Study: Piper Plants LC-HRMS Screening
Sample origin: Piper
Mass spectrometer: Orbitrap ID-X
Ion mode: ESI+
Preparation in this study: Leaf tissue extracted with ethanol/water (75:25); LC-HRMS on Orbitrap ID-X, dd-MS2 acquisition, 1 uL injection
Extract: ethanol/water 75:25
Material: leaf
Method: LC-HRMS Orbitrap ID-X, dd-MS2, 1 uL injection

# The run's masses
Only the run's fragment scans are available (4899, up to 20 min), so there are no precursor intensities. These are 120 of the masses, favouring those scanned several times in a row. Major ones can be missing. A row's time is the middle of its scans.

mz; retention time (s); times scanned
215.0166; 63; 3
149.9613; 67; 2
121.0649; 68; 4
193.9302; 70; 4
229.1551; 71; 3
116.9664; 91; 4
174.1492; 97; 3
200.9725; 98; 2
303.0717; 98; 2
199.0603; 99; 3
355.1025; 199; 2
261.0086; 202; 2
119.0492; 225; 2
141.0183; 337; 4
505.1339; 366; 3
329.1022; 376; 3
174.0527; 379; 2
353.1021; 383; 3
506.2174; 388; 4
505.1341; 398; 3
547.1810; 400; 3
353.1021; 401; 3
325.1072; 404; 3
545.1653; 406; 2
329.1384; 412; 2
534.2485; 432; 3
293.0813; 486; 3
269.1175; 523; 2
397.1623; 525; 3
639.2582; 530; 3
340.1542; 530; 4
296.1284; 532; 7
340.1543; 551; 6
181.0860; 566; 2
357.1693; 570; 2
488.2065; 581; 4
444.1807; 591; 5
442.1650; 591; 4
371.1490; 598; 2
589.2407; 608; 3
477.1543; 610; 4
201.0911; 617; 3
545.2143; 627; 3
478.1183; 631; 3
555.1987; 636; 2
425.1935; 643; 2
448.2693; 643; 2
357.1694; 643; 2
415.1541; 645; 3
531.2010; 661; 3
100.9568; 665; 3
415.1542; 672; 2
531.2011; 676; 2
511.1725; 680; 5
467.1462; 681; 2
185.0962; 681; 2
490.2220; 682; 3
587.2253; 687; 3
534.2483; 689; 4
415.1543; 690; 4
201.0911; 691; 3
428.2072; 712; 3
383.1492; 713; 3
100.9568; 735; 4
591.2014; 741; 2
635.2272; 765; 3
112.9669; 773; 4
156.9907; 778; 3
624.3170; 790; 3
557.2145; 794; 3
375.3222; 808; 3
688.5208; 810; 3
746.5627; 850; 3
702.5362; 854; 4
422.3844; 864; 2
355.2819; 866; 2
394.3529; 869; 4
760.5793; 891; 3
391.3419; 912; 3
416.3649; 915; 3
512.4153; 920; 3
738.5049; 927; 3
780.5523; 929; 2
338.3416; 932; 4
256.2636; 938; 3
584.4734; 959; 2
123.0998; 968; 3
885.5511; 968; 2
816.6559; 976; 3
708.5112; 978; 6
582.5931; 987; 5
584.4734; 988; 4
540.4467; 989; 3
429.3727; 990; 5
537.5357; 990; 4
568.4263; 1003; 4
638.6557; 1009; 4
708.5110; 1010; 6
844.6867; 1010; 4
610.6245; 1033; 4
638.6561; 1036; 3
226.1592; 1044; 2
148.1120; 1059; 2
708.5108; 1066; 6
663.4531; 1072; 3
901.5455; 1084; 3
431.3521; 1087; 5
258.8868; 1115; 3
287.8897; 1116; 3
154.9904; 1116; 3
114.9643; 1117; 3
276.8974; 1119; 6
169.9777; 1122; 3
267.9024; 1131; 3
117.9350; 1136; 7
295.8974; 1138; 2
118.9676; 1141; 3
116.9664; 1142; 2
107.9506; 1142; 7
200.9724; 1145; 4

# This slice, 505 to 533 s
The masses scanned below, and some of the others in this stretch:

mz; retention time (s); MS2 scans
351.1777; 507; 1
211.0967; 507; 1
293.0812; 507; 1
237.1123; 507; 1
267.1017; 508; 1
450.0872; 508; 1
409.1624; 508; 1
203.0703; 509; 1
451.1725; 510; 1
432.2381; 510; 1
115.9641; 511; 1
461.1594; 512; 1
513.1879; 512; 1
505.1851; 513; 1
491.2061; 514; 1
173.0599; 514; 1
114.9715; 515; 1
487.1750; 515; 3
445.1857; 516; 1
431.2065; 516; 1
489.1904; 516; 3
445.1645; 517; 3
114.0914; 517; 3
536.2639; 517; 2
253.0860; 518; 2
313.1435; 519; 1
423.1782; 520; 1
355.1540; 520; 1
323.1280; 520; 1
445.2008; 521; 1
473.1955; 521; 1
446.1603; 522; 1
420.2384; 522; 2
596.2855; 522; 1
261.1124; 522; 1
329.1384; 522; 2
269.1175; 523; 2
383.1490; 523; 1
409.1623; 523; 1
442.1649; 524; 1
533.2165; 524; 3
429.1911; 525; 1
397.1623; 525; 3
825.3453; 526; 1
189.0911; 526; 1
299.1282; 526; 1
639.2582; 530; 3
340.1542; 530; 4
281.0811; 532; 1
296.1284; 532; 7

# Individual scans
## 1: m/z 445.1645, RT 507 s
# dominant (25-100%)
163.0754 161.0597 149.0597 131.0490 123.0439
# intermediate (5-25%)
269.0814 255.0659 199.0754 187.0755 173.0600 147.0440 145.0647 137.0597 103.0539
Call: Likely formula C27H24O6 ([M+H]+, ion C27H25O6+). (p = 0.83).
Peak assignments:
269.0814: C16H13O4+ (C11H12O2 lost)
199.0754: C13H11O2+
187.0755: C12H11O2+
173.0600: C11H9O2+
163.0754: C10H11O2+
161.0597: C10H9O2+
149.0597: C9H9O2+
147.0440: C9H7O2+
145.0647: C10H9O+
137.0597: C8H9O2+
131.0490: C9H7O+
123.0439: C7H7O2+
103.0539: C8H7+

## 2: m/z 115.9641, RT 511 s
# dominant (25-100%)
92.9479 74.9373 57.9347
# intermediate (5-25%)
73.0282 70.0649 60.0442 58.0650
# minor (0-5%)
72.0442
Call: Likely nickel adduct ion: NiC2H4NO+. (p = 0.86)

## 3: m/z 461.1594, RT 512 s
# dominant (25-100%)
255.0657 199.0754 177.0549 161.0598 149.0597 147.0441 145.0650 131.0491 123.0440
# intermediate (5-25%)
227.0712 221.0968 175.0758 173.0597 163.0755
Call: Best ion formula, uncertain: C27H25O7+. (p = 0.63).
Peak assignments:
255.0657: C15H11O4+
221.0968: C16H13O+
199.0754: C13H11O2+
177.0549: C10H9O3+
175.0758: C11H11O2+
173.0597: C11H9O2+
163.0755: C10H11O2+
161.0598: C10H9O2+
149.0597: C9H9O2+
147.0441: C9H7O2+
145.0650: C10H9O+
131.0491: C9H7O+
123.0440: C7H7O2+

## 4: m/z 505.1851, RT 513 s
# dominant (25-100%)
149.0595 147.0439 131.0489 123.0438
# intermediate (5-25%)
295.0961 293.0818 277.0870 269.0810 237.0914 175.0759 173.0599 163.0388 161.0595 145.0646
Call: Best ion formula, uncertain: C29H29O8+. (p = 0.56).
Peak assignments:
295.0961: C18H15O4+
269.0810: C16H13O4+
237.0914: C16H13O2+
175.0759: C11H11O2+
173.0599: C11H9O2+
163.0388: C9H7O3+
161.0595: C10H9O2+
149.0595: C9H9O2+
147.0439: C9H7O2+
145.0646: C10H9O+
131.0489: C9H7O+
123.0438: C7H7O2+

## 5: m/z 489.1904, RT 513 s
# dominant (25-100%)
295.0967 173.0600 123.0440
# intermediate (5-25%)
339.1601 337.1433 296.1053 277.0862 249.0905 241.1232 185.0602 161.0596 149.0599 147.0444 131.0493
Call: Best ion formula, uncertain: C29H29O7+. A better scan would help confirm this. (p = 0.73).
Peak assignments:
337.1433: C21H21O4+ (C8H8O3 lost)
295.0967: C18H15O4+ (C11H14O3 lost)
277.0862: C18H13O3+
249.0905: C17H13O2+
185.0602: C12H9O2+
173.0600: C11H9O2+
161.0596: C10H9O2+
149.0599: C9H9O2+
147.0444: C9H7O2+
131.0493: C9H7O+
123.0440: C7H7O2+

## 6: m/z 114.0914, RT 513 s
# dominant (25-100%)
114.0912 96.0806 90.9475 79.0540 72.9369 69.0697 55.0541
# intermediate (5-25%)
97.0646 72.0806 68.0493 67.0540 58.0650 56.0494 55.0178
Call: Likely formula C6H11NO ([M+H]+, ion C6H12NO+). (p = 0.79).
Structure candidates, most likely first:
Caprolactam, OC1=NCCCCC1 as [M+H]+, p=12%
Aminocaproic acid, NCCCCCC(=O)O as [M+H-H2O]+, p=4%
Leucine, CC(C)CC(N)C(=O)O as [M+H-H2O]+, p=4%
3-iminohexan-2-one, CCCC(=N)C(C)=O as [M+H]+, p=3%
something else, p=77%
Peak assignments:
114.0912: C6H12NO+ precursor
97.0646: C6H9O+ (NH3 lost)
96.0806: C6H10N+ (H2O lost)
79.0540: C6H7+ (H2O + NH3 lost)
72.0806: C4H10N+ (C2H2O lost)
69.0697: C5H9+ (CH3NO lost)
68.0493: C4H6N+ (C2H6O lost)
67.0540: C5H7+ (CH5NO lost)
58.0650: C3H8N+ (C3H4O lost)
56.0494: C3H6N+ (C3H6O lost)
55.0541: C4H7+ (C2H5NO lost)
55.0178: C3H3O+ (C3H9N lost)

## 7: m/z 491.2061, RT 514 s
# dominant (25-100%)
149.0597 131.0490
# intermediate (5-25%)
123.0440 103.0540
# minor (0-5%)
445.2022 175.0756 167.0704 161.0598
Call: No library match. Formula candidates: C29H31O7+ 0.90. Assuming C29H31O7+: assigned product ions: 149.0597 C9H9O2+, 131.0490 C9H7O+, 123.0440 C7H7O2+, 103.0540 C8H7+.

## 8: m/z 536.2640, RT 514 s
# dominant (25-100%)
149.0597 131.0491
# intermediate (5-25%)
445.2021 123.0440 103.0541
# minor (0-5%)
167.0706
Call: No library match. Formula candidates: C31H38NO7+ 0.69. The first would be C31H37NO7 as [M+H]+. Assuming C31H38NO7+: assigned product ions: 149.0597 C9H9O2+, 131.0491 C9H7O+, 123.0440 C7H7O2+, 103.0541 C8H7+.

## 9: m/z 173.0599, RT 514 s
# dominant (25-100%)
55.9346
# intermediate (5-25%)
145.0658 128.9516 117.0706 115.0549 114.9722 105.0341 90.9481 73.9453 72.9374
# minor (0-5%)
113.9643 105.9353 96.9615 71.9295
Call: Best ion formula, uncertain: C11H9O2+. This ion alone may not settle the call. Some main peaks are unassigned, so the spectrum may be mixed.

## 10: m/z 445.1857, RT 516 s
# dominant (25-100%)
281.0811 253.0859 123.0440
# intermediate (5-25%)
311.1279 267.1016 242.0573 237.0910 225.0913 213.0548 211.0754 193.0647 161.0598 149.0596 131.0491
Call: Best ion formula, uncertain: C24H29O8+. (p = 0.60).
Peak assignments:
311.1279: C19H19O4+ (C5H10O4 lost)
281.0811: C17H13O4+ (C7H16O4 lost)
267.1016: C17H15O3+ (C7H14O5 lost)
253.0859: C16H13O3+ (C8H16O5 lost)
237.0910: C16H13O2+
225.0913: C15H13O2+
213.0548: C13H9O3+
211.0754: C14H11O2+
193.0647: C14H9O+
161.0598: C10H9O2+
149.0596: C9H9O2+
131.0491: C9H7O+
123.0440: C7H7O2+

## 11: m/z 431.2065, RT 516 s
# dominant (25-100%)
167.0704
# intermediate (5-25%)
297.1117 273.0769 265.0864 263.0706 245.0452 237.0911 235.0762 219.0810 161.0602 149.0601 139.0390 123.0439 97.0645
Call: Likely formula C24H30O7 ([M+H]+, ion C24H31O7+). (p = 0.76).
Peak assignments:
297.1117: C18H17O4+ (C6H14O3 lost)
237.0911: C16H13O2+ (C8H18O5 lost)
219.0810: C16H11O+
167.0704: C9H11O3+
161.0602: C10H9O2+
149.0601: C9H9O2+
139.0390: C7H7O3+
123.0439: C7H7O2+
97.0645: C6H9O+

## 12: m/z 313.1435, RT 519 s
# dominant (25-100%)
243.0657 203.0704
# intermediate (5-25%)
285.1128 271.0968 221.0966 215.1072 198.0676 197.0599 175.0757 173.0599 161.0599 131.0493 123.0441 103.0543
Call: Composition C19H21O4+; not identified further. (p = 1.00).
Peak assignments:
285.1128: C17H17O4+ (C2H4 lost)
271.0968: C16H15O4+ (C3H6 lost)
243.0657: C14H11O4+ (C5H10 lost)
221.0966: C16H13O+ (C3H8O3 lost)
215.1072: C14H15O2+ (C5H6O2 lost)
203.0704: C12H11O3+ (C7H10O lost)
198.0676: C13H10O2+•
197.0599: C13H9O2+ (C6H12O2 lost)
175.0757: C11H11O2+ (C8H10O2 lost)
173.0599: C11H9O2+ (C8H12O2 lost)
161.0599: C10H9O2+ (C9H12O2 lost)
131.0493: C9H7O+ (C10H14O3 lost)
123.0441: C7H7O2+ (C12H14O2 lost)
103.0543: C8H7+

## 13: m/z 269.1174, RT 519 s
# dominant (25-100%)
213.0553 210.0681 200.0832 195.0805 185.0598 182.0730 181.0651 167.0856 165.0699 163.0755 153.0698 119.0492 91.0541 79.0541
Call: Composition C17H17O3+; not identified further. (p = 0.99).
Peak assignments:
213.0553: C13H9O3+ (C4H8 lost)
210.0681: C14H10O2+•
200.0832: C13H12O2+•
195.0805: C14H11O+ (C3H6O2 lost)
185.0598: C12H9O2+ (C5H8O lost)
182.0730: C13H10O+•
181.0651: C13H9O+ (C4H8O2 lost)
167.0856: C13H11+ (C4H6O3 lost)
165.0699: C13H9+ (C4H8O3 lost)
163.0755: C10H11O2+ (C7H6O lost)
153.0698: C12H9+ (C5H8O3 lost)
119.0492: C8H7O+ (C9H10O2 lost)
91.0541: C7H7+ (C10H10O3 lost)
79.0541: C6H7+ (C11H10O3 lost)

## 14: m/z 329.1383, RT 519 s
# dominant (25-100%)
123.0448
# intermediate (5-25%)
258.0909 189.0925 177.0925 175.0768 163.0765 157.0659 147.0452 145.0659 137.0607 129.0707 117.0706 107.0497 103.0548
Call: Composition C19H21O5+; not identified further. This ion alone may not settle the call. (p = 0.96).
Peak assignments:
129.0707: C10H9+
123.0448: C7H7O2+
117.0706: C9H9+
107.0497: C7H7O+
103.0548: C8H7+

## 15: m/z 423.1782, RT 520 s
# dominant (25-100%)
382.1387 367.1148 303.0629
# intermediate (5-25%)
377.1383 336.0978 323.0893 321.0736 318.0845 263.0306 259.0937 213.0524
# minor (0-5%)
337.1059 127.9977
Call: Best ion formula, uncertain: C23H28NaO6+. This ion alone may not settle the call. Some main peaks are unassigned, so the spectrum may be mixed.

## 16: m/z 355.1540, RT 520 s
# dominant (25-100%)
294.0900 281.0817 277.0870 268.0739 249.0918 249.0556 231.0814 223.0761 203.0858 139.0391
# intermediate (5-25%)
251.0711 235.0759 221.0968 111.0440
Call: Composition C21H23O5+; not identified further.

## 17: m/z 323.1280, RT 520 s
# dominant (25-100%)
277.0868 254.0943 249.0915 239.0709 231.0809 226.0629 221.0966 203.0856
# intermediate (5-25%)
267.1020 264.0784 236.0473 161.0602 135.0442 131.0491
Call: Composition C20H19O4+; not identified further. (p = 0.98).
Peak assignments:
267.1020: C17H15O3+ (C3H4O lost)
264.0784: C17H12O3+•
254.0943: C16H14O3+•
249.0915: C17H13O2+ (C3H6O2 lost)
239.0709: C15H11O3+ (C5H8O lost)
236.0473: C15H8O3+•
231.0809: C17H11O+ (C3H8O3 lost)
226.0629: C14H10O3+•
221.0966: C16H13O+ (C4H6O3 lost)
203.0856: C16H11+ (C4H8O4 lost)
161.0602: C10H9O2+ (C10H10O2 lost)
135.0442: C8H7O2+ (C12H12O2 lost)
131.0491: C9H7O+ (C11H12O3 lost)

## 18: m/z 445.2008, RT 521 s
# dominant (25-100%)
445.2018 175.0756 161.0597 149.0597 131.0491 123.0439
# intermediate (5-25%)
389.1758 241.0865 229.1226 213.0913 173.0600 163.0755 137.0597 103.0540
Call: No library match. Formula: undetermined. By mass alone: 137.0597 C8H9O2+, 123.0439 C7H7O2+, 103.0540 C8H7+.

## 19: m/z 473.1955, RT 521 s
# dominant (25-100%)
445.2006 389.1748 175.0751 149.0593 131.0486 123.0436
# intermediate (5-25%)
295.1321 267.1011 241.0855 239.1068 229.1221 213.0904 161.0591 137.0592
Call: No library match. Formula candidates: C29H29O6+ 0.68; C21H33N2O8S+ 0.11. Assuming C29H29O6+: fragments: 445.2006 C28H29O5+, 389.1748 C25H25O4+, 295.1321 C19H19O3+, 267.1011 C17H15O3+, 241.0855 C15H13O3+, 239.1068 C16H15O2+, 229.1221 C15H17O2+, 213.0904 C14H13O2+, 175.0751 C11H11O2+, 161.0591 C10H9O2+, 149.0593 C9H9O2+, 137.0592 C8H9O2+, 131.0486 C9H7O+, 123.0436 C7H7O2+. Losses from the precursor: CO to 445.2006.

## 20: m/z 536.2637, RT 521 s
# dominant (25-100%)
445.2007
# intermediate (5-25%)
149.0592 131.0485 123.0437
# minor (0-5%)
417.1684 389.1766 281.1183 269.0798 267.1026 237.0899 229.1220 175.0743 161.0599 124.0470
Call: Best ion formula, uncertain: C30H35N5NaO3+. (p = 0.62).
Structure candidates for C30H35N5O3 [M+Na]+, most likely first:
CCC(C(C)OCc1ccccc1)n1ncn(-c2ccc(N3CCN(c4ccc(O)cc4)CC3)cc2)c1=O, p=46%
something else, p=54%
Peak assignments:
417.1684: C25H22N4NaO+ (C5H13NO2 lost)
175.0743: C11H11O2+
149.0592: C9H9O2+
131.0485: C9H7O+
123.0437: C7H7O2+

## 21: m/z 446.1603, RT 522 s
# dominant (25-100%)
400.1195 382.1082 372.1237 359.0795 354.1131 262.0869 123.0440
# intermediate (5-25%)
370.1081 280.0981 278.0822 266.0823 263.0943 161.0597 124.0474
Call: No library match. Formula: undetermined. By mass alone: 123.0440 C7H7O2+.

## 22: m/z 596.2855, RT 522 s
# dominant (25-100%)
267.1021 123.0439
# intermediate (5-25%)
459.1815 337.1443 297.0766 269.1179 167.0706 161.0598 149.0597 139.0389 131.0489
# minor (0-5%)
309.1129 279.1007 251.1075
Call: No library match. Formula: undetermined. By mass alone: 167.0706 C9H11O3+, 139.0389 C7H7O3+, 123.0439 C7H7O2+.

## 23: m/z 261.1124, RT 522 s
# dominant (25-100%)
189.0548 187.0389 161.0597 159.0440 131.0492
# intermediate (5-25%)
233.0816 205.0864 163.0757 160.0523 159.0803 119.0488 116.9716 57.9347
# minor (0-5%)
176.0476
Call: Composition C15H17O4+; not identified further. (p = 0.99).
Peak assignments:
205.0864: C12H13O3+ (C3H4O lost)
189.0548: C11H9O3+ (C4H8O lost)
187.0389: C11H7O3+ (C4H10O lost)
163.0757: C10H11O2+ (C5H6O2 lost)
161.0597: C10H9O2+ (C5H8O2 lost)
159.0803: C11H11O+ (C4H6O3 lost)
159.0440: C10H7O2+ (C5H10O2 lost)
131.0492: C9H7O+ (C6H10O3 lost)
119.0488: C8H7O+ (C7H10O3 lost)

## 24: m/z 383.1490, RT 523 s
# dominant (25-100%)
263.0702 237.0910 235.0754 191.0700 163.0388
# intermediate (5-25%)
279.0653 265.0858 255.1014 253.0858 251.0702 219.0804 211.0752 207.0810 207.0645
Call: Best ion formula, uncertain: C22H23O6+. (p = 0.86).
Peak assignments:
279.0653: C17H11O4+ (C5H12O2 lost)
265.0858: C17H13O3+ (C5H10O3 lost)
263.0702: C17H11O3+ (C5H12O3 lost)
255.1014: C16H15O3+ (C6H8O3 lost)
253.0858: C16H13O3+ (C6H10O3 lost)
251.0702: C16H11O3+ (C6H12O3 lost)
237.0910: C16H13O2+ (C6H10O4 lost)
235.0754: C16H11O2+ (C6H12O4 lost)
219.0804: C16H11O+ (C6H12O5 lost)
211.0752: C14H11O2+ (C8H12O4 lost)
207.0810: C15H11O+ (C7H12O5 lost)
207.0645: C11H11O4+ (C11H12O2 lost)
191.0700: C11H11O3+ (C11H12O3 lost)
163.0388: C9H7O3+

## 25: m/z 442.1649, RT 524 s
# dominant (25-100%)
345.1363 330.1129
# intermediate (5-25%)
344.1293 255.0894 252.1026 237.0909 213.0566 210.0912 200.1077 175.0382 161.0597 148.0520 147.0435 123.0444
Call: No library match. Formula candidates: C19H28N3O7S+ 0.37. By mass alone: 123.0444 C7H7O2+.

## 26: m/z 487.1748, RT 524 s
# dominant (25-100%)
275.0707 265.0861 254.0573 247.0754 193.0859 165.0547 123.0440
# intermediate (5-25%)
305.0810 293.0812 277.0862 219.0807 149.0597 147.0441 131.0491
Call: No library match. Formula candidates: C29H27O7+ 0.75; C21H31N2O9S+ 0.08. Assuming C29H27O7+: fragments: 305.0810 C19H13O4+, 293.0812 C18H13O4+, 277.0862 C18H13O3+, 275.0707 C18H11O3+, 265.0861 C17H13O3+, 247.0754 C17H11O2+, 219.0807 C16H11O+, 193.0859 C11H13O3+, 165.0547 C9H9O3+, 149.0597 C9H9O2+, 147.0441 C9H7O2+, 131.0491 C9H7O+, 123.0440 C7H7O2+.

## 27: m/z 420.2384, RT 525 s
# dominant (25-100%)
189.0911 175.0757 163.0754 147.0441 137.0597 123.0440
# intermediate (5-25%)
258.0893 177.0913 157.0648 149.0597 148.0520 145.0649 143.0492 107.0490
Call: Likely formula C23H30O6 ([M+NH4]+, ion C23H34NO6+). (p = 0.91).
Peak assignments:
258.0893: C15H14O4+•
189.0911: C12H13O2+
177.0913: C11H13O2+
175.0757: C11H11O2+
163.0754: C10H11O2+
157.0648: C11H9O+
149.0597: C9H9O2+
147.0441: C9H7O2+
145.0649: C10H9O+
143.0492: C10H7O+
137.0597: C8H9O2+
123.0440: C7H7O2+
107.0490: C7H7O+

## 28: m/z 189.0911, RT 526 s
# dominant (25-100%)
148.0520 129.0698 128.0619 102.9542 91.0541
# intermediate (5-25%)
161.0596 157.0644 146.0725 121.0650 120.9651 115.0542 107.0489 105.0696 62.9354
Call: Composition C12H13O2+; not identified further. (p = 1.00).
Peak assignments:
161.0596: C10H9O2+ (C2H4 lost)
157.0644: C11H9O+ (CH4O lost)
148.0520: C9H8O2+•
129.0698: C10H9+ (C2H4O2 lost)
128.0619: C10H8+•
121.0650: C8H9O+ (C4H4O lost)
115.0542: C9H7+ (C3H6O2 lost)
107.0489: C7H7O+ (C5H6O lost)
105.0696: C8H9+ (C4H4O2 lost)
91.0541: C7H7+ (C5H6O2 lost)

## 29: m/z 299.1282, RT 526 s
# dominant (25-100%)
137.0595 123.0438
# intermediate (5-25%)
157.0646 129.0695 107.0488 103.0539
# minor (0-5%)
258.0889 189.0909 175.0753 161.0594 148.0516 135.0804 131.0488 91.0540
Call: Likely formula C18H18O4 ([M+H]+, ion C18H19O4+). (p = 0.94).
Structure candidates for C18H18O4 [M+H]+, most likely first:
C=CCc1cc2c(c(OC)c1)OC(c1ccc(O)c(O)c1)C2 (in silico), p=11%
something else, p=89%
Peak assignments:
189.0909: C12H13O2+ (C6H6O2 lost)
157.0646: C11H9O+ (C7H10O3 lost)
137.0595: C8H9O2+ (C10H10O2 lost)
131.0488: C9H7O+ (C9H12O3 lost)
129.0695: C10H9+ (C8H10O4 lost)
123.0438: C7H7O2+ (C11H12O2 lost)
107.0488: C7H7O+ (C11H12O3 lost)
103.0539: C8H7+ (C10H12O4 lost)
91.0540: C7H7+

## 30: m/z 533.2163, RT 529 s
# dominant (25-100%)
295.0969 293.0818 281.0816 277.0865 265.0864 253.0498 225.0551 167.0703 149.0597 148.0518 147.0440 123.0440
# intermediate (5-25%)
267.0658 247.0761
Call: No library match. Formula: undetermined. By mass alone: 167.0703 C9H11O3+, 123.0440 C7H7O2+.

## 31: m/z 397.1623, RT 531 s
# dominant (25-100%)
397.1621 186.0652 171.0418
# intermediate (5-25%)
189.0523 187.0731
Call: Likely formula C21H26O6 ([M+Na]+, ion C21H26NaO6+). (p = 0.99).
Structure candidates for C21H26O6 [M+Na]+, most likely first:
CC=Cc1ccc(OC(C)C(O)c2cc(O)c(OC)c(OC)c2)c(OC)c1, p=10%
CC=Cc1ccc(OC(C)C(O)c2cc(OC)c(O)c(OC)c2)c(OC)c1, p=6%
something else, p=84%
Peak assignments:
397.1621: C21H26NaO6+ precursor
189.0523: C9H10NaO3+
187.0731: C10H12NaO2+
186.0652: C10H11NaO2+•
171.0418: C9H8NaO2+

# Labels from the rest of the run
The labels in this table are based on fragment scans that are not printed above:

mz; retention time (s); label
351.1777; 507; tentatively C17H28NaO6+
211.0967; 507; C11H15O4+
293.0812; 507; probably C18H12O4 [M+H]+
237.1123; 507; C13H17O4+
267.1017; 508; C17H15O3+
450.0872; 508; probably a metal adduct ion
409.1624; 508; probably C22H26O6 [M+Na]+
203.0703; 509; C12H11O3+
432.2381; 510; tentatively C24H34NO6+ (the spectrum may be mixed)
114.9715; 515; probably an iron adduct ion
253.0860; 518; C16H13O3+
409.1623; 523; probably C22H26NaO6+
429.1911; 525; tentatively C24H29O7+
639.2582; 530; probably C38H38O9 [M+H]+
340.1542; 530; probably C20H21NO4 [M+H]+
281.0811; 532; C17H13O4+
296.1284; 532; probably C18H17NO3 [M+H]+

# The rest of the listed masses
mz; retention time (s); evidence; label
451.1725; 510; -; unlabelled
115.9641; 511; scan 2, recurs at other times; probably a nickel adduct ion (perhaps background, or a peak's tail)
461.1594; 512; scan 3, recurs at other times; tentatively C27H25O7+ (perhaps background, or a peak's tail)
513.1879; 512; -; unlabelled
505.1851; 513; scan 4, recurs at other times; tentatively C29H29O8+ (perhaps background, or a peak's tail)
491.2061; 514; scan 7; unlabelled
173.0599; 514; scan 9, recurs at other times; tentatively C11H9O2+ (the spectrum may be mixed) (perhaps background, or a peak's tail)
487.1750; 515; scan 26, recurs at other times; unlabelled (perhaps background, or a peak's tail)
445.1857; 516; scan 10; tentatively C24H29O8+
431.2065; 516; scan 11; probably C24H30O7 [M+H]+
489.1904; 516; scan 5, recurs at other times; tentatively C29H29O7+ (perhaps background, or a peak's tail)
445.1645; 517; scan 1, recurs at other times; probably C27H24O6 [M+H]+ (perhaps background, or a peak's tail)
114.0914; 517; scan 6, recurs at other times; probably C6H11NO [M+H]+ (perhaps background, or a peak's tail)
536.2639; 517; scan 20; tentatively C30H35N5NaO3+
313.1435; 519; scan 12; C19H21O4+
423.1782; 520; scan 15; tentatively C23H28NaO6+ (the spectrum may be mixed)
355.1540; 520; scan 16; probably C21H23O5+
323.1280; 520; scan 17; C20H19O4+
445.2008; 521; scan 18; unlabelled
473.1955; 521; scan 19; unlabelled
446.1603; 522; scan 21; unlabelled
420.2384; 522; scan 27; probably C23H30O6 [M+NH4]+
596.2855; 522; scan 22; unlabelled
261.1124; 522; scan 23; C15H17O4+
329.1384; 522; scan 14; probably C19H21O5+
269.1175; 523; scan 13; C17H17O3+
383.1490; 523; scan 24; tentatively C22H23O6+
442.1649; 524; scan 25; unlabelled
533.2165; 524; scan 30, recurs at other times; unlabelled (perhaps background, or a peak's tail)
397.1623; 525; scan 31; probably C21H26O6 [M+Na]+
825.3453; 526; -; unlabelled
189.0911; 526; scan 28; C12H13O2+
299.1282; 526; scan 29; probably C18H18O4 [M+H]+